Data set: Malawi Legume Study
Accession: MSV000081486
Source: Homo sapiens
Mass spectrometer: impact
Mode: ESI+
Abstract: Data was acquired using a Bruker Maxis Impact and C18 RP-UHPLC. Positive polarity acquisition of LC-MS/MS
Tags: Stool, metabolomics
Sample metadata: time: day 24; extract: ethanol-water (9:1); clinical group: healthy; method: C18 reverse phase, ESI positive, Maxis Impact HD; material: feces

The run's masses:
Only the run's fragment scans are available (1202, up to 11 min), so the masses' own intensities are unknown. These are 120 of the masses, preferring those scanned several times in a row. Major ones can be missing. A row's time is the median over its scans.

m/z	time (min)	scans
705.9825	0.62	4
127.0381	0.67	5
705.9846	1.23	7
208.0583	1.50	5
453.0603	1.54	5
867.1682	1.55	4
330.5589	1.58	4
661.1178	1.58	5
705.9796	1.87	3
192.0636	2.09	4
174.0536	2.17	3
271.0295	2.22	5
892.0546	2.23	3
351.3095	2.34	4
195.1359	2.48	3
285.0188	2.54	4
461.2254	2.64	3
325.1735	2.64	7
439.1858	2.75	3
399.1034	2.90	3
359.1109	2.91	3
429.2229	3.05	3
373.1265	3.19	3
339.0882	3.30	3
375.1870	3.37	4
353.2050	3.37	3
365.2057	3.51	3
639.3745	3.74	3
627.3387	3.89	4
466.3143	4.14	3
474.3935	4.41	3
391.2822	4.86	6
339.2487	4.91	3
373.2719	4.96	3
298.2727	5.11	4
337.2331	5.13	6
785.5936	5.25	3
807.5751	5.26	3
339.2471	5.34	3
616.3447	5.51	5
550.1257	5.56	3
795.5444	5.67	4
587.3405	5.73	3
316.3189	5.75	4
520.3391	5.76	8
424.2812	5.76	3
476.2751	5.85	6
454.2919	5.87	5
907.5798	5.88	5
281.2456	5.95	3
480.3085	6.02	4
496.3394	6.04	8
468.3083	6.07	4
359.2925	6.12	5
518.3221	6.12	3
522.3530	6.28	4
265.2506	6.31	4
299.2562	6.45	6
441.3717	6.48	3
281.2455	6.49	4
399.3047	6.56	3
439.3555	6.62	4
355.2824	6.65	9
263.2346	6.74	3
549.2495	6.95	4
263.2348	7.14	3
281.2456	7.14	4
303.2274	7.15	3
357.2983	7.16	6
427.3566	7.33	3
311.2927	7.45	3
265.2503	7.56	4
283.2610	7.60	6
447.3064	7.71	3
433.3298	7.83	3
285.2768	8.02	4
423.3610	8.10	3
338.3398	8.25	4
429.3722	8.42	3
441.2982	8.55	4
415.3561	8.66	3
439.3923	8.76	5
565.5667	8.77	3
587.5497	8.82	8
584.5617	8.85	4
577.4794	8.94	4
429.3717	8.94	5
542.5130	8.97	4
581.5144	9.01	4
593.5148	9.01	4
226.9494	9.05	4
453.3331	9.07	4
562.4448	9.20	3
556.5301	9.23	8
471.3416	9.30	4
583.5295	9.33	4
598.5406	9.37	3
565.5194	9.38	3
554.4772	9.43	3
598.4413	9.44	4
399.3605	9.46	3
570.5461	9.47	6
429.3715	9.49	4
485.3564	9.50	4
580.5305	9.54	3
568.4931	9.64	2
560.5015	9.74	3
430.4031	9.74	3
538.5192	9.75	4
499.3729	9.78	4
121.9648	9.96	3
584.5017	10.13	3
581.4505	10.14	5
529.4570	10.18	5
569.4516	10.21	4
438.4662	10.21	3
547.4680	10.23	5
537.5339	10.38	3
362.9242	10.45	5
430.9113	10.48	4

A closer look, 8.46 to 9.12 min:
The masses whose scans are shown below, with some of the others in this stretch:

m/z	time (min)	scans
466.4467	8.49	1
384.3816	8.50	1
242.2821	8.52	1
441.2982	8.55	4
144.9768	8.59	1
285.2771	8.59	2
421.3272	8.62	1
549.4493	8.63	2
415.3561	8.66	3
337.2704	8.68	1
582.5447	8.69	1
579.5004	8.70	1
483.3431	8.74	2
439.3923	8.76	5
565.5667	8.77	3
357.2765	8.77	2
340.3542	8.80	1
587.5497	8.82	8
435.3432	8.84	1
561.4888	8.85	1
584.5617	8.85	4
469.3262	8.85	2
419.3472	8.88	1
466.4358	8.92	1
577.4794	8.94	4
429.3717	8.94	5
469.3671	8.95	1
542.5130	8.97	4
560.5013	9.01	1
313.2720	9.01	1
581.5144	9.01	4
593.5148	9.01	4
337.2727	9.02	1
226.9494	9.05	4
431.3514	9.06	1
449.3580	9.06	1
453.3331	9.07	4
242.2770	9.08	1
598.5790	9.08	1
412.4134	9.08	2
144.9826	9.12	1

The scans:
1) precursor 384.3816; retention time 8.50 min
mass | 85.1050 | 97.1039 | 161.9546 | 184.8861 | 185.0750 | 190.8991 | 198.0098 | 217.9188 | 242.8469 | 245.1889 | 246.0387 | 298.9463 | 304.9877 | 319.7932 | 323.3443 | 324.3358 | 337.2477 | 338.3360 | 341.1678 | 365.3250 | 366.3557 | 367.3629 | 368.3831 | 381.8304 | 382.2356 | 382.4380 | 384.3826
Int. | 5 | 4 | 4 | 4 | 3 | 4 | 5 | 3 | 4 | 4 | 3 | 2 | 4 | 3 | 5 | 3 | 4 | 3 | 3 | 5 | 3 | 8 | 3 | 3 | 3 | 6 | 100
Ion formula C24H50NO2+; adduct and structure open. A better scan would help confirm this.

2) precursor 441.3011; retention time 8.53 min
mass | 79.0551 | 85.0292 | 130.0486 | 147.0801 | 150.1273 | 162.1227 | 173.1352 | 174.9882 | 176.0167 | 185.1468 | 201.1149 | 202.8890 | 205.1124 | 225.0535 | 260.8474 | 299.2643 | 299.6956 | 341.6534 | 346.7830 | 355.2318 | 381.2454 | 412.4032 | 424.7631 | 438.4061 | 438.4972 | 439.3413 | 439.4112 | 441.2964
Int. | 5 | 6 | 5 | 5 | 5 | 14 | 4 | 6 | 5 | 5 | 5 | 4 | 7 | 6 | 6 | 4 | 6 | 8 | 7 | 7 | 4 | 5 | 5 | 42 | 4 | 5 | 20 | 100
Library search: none. Formula: undetermined. Fragments with one fitting formula: 85.0292 C4H5O2+, 79.0551 C6H7+.

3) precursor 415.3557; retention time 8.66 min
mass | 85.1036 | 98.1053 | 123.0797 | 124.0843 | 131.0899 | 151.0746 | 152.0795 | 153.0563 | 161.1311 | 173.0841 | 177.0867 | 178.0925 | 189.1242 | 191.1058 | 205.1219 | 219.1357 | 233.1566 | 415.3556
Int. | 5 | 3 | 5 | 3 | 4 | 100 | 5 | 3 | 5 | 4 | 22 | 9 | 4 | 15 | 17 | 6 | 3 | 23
Ion formula C28H47O2+; adduct and structure open.
Annotated peaks:
- m/z 415.3556 C28H47O2+ (precursor)
- m/z 219.1357 C14H19O2+
- m/z 205.1219 C13H17O2+
- m/z 191.1058 C12H15O2+
- m/z 189.1242 C13H17O+
- m/z 161.1311 C12H17+
- m/z 151.0746 C9H11O2+
- m/z 123.0797 C8H11O+
Chance of each structure for C28H46O2 [M+H]+:
- CC(C)=CCCC(C)CCCC(C)CCCC1(C)CCc2cc(O)c(C)c(C)c2O1, p=14%
- CC(C)=CCCC(C)CCCC(C)CCCC1(C)CCc2c(C)c(O)cc(C)c2O1, p=7%
- other, p=79%

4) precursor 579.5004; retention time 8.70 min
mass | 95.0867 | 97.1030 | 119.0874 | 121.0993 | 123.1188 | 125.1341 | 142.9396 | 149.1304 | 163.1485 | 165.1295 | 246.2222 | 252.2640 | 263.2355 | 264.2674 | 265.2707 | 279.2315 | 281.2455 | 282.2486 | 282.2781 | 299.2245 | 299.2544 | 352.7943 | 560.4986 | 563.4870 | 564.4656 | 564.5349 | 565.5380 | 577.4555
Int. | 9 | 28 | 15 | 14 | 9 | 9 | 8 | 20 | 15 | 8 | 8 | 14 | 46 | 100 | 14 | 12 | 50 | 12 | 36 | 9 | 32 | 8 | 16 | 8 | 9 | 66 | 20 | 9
Ion formula C36H67O5+; adduct and structure open. A better scan would help confirm this. Some main peaks are unassigned, so the spectrum may be mixed.

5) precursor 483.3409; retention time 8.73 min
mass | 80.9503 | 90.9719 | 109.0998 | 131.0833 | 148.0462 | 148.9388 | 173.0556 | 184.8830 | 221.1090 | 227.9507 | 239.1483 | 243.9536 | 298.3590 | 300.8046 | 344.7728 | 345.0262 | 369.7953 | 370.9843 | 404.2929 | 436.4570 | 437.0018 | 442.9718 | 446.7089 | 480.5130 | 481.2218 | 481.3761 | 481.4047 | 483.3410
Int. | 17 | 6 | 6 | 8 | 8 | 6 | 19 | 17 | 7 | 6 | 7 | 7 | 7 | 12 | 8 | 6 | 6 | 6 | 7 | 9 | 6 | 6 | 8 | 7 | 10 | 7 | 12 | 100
Best ion formula, uncertain: C29H48NaO4+. Another ion of the same compound would help confirm this.

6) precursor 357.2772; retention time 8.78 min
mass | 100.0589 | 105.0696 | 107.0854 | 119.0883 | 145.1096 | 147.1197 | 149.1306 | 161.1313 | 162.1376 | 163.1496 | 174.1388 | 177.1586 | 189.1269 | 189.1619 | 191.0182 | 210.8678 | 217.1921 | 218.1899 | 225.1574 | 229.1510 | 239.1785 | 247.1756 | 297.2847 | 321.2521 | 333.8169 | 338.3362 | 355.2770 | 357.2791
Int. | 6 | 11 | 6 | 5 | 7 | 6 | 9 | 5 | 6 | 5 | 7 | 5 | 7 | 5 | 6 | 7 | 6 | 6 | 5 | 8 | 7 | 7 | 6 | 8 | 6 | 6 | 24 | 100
Ion formula C24H37O2+; adduct and structure open. A better scan would help confirm this.

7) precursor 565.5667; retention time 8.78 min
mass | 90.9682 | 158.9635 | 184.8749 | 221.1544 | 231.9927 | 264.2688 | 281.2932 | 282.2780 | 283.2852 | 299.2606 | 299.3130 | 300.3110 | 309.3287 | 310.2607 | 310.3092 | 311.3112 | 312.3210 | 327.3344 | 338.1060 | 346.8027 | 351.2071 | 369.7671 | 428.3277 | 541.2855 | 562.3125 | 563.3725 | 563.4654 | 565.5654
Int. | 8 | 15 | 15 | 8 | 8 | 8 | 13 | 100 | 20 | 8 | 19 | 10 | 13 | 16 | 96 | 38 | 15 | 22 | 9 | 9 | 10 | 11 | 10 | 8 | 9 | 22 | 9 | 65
[M+H]+ of C36H72N2O2; a weak lead is N-[2-(hexadecanoylamino)ethyl]octadecanamide, CCCCCCCCCCCCCCCCCC(=O)NCCNC(=O)CCCCCCCCCCCCCCC or something close to it. A better scan would help confirm this.
Annotated peaks:
- m/z 565.5654 C36H73N2O2+ (precursor)
- m/z 327.3344 C20H43N2O+
- m/z 312.3210 C20H42NO+
- m/z 310.3092 C20H40NO+
- m/z 282.2780 C18H36NO+
- m/z 281.2932 C18H37N2+
- m/z 264.2688 C18H34N+
- m/z 221.1544 C14H21O2+

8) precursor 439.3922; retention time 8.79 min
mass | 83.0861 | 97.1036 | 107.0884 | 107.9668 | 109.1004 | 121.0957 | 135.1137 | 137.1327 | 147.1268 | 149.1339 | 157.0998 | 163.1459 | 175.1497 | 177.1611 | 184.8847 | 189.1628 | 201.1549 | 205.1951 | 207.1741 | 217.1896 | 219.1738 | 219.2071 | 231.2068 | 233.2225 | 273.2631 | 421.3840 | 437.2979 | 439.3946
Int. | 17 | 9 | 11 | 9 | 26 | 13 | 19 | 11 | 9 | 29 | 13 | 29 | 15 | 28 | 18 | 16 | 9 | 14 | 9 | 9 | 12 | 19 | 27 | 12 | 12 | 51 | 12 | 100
Best ion formula, uncertain: C31H51O+.

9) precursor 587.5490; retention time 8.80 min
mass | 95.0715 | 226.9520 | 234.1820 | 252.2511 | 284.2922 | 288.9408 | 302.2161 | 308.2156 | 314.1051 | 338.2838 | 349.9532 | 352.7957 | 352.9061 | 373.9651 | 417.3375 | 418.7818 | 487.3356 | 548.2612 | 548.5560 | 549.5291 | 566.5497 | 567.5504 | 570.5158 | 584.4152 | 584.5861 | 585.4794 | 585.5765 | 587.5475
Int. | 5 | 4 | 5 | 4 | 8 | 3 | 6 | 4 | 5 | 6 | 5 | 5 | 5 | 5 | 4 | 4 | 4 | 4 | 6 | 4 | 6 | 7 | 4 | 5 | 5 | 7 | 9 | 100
Comes out with scan 7, and together they fit one molecule, C36H72N2O2, as [M+H]+ there and [M+Na]+ here. The ion is then C36H72N2NaO2+.

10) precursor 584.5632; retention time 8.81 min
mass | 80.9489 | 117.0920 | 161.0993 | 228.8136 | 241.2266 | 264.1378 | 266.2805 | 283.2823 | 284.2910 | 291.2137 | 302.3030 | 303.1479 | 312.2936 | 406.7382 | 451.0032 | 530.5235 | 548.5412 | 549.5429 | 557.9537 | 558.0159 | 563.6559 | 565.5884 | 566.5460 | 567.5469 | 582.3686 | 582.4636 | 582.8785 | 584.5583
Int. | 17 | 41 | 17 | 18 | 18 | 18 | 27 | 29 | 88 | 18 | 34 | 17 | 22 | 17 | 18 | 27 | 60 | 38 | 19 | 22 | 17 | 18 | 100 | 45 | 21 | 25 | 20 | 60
Best ion formula, uncertain: C36H74NO4+.

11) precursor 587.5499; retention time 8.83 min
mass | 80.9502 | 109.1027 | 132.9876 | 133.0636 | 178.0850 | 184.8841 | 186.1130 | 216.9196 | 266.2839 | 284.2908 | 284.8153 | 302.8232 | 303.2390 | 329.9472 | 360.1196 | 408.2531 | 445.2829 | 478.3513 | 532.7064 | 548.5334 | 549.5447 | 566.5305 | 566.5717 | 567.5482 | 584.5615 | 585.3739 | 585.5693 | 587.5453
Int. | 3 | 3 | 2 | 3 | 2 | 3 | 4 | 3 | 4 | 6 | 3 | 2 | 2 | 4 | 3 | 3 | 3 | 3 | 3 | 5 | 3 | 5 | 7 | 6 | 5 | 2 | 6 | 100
Appears at about the same time as scan 7, and the two masses fit one molecule, C36H72N2O2, as [M+H]+ there and [M+Na]+ here. That would make the ion C36H72N2NaO2+.

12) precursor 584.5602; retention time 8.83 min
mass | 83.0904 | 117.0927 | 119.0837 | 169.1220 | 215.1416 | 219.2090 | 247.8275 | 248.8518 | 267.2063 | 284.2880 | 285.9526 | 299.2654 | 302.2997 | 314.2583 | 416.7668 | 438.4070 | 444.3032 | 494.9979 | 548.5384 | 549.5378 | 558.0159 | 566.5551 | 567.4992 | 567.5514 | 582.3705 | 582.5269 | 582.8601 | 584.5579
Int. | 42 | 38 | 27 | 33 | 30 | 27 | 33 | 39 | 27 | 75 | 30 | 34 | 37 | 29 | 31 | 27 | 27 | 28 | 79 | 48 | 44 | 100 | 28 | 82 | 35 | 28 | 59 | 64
Best ion formula, uncertain: C36H74NO4+.

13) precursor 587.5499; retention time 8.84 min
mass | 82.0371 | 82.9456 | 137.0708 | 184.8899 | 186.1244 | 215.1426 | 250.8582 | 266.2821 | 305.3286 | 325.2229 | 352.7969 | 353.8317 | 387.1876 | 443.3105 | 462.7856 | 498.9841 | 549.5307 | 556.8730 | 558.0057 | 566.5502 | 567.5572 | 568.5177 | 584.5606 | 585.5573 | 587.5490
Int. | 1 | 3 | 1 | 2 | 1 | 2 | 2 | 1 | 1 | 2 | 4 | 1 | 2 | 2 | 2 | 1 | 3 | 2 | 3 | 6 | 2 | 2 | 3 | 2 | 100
Comes out with scan 7, and the two masses fit one molecule, C36H72N2O2, as [M+H]+ there and [M+Na]+ here. That would make the ion C36H72N2NaO2+.

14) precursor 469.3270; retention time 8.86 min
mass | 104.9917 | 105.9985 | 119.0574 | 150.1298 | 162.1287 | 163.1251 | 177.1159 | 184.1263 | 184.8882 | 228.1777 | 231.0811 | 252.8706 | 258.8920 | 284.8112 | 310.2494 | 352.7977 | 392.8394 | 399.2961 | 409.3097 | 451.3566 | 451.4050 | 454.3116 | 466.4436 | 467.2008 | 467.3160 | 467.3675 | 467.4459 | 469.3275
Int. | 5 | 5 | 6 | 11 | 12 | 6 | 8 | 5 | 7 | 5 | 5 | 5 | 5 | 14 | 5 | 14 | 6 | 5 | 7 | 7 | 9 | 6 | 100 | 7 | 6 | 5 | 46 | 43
Best ion formula, uncertain: C28H46NaO4+. Another ion of the same compound would help confirm this. Some main peaks are unassigned, so the spectrum may be mixed.

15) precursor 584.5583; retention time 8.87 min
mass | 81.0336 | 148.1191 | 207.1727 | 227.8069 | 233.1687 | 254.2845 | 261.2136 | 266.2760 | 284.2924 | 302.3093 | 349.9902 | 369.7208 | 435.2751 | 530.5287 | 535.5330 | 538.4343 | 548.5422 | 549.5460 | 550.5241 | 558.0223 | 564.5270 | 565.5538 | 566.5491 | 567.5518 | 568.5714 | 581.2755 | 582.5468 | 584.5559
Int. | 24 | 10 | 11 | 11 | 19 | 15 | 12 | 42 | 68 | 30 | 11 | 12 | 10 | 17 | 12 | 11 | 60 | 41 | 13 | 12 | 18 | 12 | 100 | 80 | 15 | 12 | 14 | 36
Best ion formula, uncertain: C36H74NO4+.
Annotated peaks:
- m/z 584.5559 C36H74NO4+ (precursor)
- m/z 566.5491 C36H72NO3+
- m/z 548.5422 C36H70NO2+
- m/z 530.5287 C36H68NO+
- m/z 284.2924 C18H38NO+
- m/z 254.2845 C17H36N+
- m/z 207.1727 C14H23O+
- m/z 81.0336 C5H5O+

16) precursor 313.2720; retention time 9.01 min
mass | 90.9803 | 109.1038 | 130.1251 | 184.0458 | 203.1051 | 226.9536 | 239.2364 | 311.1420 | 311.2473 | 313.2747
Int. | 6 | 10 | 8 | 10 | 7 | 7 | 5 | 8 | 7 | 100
Ion formula C19H37O3+; adduct and structure open. A better scan would help confirm this.

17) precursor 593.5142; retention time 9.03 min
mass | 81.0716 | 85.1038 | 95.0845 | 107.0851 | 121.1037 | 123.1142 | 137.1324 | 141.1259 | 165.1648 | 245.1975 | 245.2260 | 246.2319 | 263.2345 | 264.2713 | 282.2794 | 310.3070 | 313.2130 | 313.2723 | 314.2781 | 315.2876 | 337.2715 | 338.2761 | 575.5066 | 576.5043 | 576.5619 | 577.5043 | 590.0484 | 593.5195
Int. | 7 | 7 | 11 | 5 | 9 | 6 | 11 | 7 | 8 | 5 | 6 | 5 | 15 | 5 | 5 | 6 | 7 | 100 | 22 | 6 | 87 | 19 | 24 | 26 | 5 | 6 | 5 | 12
C37H69O5+; most likely C37H68O5 as [M+H]+. No structure assigned. Class: Glycerolipids.
Annotated peaks:
- m/z 575.5066 C37H67O4+
- m/z 337.2715 C21H37O3+
- m/z 315.2876 C19H39O3+
- m/z 313.2723 C19H37O3+
- m/z 313.2130 C21H29O2+
- m/z 263.2345 C18H31O+
- m/z 245.2260 C18H29+
- m/z 165.1648 C12H21+
- m/z 141.1259 C9H17O+
- m/z 137.1324 C10H17+
- m/z 107.0851 C8H11+
- m/z 95.0845 C7H11+

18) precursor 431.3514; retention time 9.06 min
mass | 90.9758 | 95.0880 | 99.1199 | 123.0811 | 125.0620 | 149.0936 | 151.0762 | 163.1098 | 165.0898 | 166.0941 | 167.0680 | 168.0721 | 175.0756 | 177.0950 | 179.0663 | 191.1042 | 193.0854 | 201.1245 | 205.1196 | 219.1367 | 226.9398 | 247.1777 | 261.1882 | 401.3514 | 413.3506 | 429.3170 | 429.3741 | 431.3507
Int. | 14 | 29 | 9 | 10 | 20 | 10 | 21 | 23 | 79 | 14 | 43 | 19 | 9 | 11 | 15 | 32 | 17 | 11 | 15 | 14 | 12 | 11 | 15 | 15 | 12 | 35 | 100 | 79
Best ion formula, uncertain: C28H47O3+. A better scan would help confirm this.

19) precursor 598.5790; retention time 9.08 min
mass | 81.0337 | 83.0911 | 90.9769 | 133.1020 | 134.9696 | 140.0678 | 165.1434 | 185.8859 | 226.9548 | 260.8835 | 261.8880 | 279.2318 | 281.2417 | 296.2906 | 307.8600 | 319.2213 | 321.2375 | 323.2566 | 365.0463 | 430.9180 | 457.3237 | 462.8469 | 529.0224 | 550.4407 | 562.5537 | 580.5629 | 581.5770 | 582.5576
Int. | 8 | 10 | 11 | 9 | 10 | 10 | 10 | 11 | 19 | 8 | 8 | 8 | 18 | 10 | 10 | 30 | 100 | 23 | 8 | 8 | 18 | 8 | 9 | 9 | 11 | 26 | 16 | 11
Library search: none. Ranked ion formulas (unconfirmed): C37H76NO4+ 0.36. Mass differences fit 2 H2O to 562.5537.

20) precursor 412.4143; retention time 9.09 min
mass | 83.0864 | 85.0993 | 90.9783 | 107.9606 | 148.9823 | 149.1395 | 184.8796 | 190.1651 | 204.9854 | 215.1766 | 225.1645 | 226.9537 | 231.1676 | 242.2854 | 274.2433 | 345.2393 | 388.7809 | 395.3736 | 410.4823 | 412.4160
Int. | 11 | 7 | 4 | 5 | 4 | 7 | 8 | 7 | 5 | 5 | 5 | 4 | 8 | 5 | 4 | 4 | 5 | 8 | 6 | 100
Best ion formula, uncertain: C26H54NO2+. A better scan would help confirm this.

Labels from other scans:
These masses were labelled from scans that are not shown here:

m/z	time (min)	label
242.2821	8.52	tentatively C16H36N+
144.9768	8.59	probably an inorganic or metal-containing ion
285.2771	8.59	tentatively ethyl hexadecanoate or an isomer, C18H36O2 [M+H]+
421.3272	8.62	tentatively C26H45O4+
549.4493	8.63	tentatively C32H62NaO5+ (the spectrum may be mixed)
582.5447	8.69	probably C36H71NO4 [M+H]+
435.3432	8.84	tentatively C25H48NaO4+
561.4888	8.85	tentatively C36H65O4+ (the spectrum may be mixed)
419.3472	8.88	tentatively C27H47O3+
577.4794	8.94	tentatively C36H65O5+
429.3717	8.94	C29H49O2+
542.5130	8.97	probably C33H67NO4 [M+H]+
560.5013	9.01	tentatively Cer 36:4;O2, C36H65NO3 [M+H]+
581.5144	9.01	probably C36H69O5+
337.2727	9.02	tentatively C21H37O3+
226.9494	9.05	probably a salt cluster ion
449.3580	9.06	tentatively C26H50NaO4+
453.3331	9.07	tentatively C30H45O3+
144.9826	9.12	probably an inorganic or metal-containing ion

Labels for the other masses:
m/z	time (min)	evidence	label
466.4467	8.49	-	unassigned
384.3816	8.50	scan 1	probably C24H50NO2+
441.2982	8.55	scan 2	unassigned
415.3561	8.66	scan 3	C28H47O2+
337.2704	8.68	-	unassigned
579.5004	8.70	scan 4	probably C36H67O5+ (the spectrum may be mixed)
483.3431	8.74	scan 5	tentatively C29H48NaO4+
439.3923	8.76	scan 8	tentatively C31H51O+
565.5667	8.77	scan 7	tentatively N-[2-(hexadecanoylamino)ethyl]octadecanamide or an isomer, C36H72N2O2 [M+H]+, usually a lab contaminant
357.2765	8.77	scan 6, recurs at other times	probably C24H37O2+ (perhaps background, or a peak's tail)
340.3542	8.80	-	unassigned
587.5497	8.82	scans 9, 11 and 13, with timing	probably [M+Na]+ of the molecule that gives 565.5667 (tentatively N-[2-(hexadecanoylamino)ethyl]octadecanamide or an isomer), usually a lab contaminant
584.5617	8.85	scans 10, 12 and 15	tentatively C36H74NO4+
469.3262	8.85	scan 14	tentatively C28H46NaO4+ (the spectrum may be mixed)
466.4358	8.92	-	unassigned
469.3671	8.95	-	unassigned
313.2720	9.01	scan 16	probably C19H37O3+
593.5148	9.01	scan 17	probably C37H68O5 [M+H]+
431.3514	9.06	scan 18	tentatively C28H47O3+
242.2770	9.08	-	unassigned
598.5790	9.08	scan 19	unassigned
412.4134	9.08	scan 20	tentatively C26H54NO2+

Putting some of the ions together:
- At 8.77 min, 2 masses probably come from one molecule, tentatively N-[2-(hexadecanoylamino)ethyl]octadecanamide or an isomer (C36H72N2O2), usually a lab contaminant: 565.5667 [M+H]+ and 587.5497 [M+Na]+.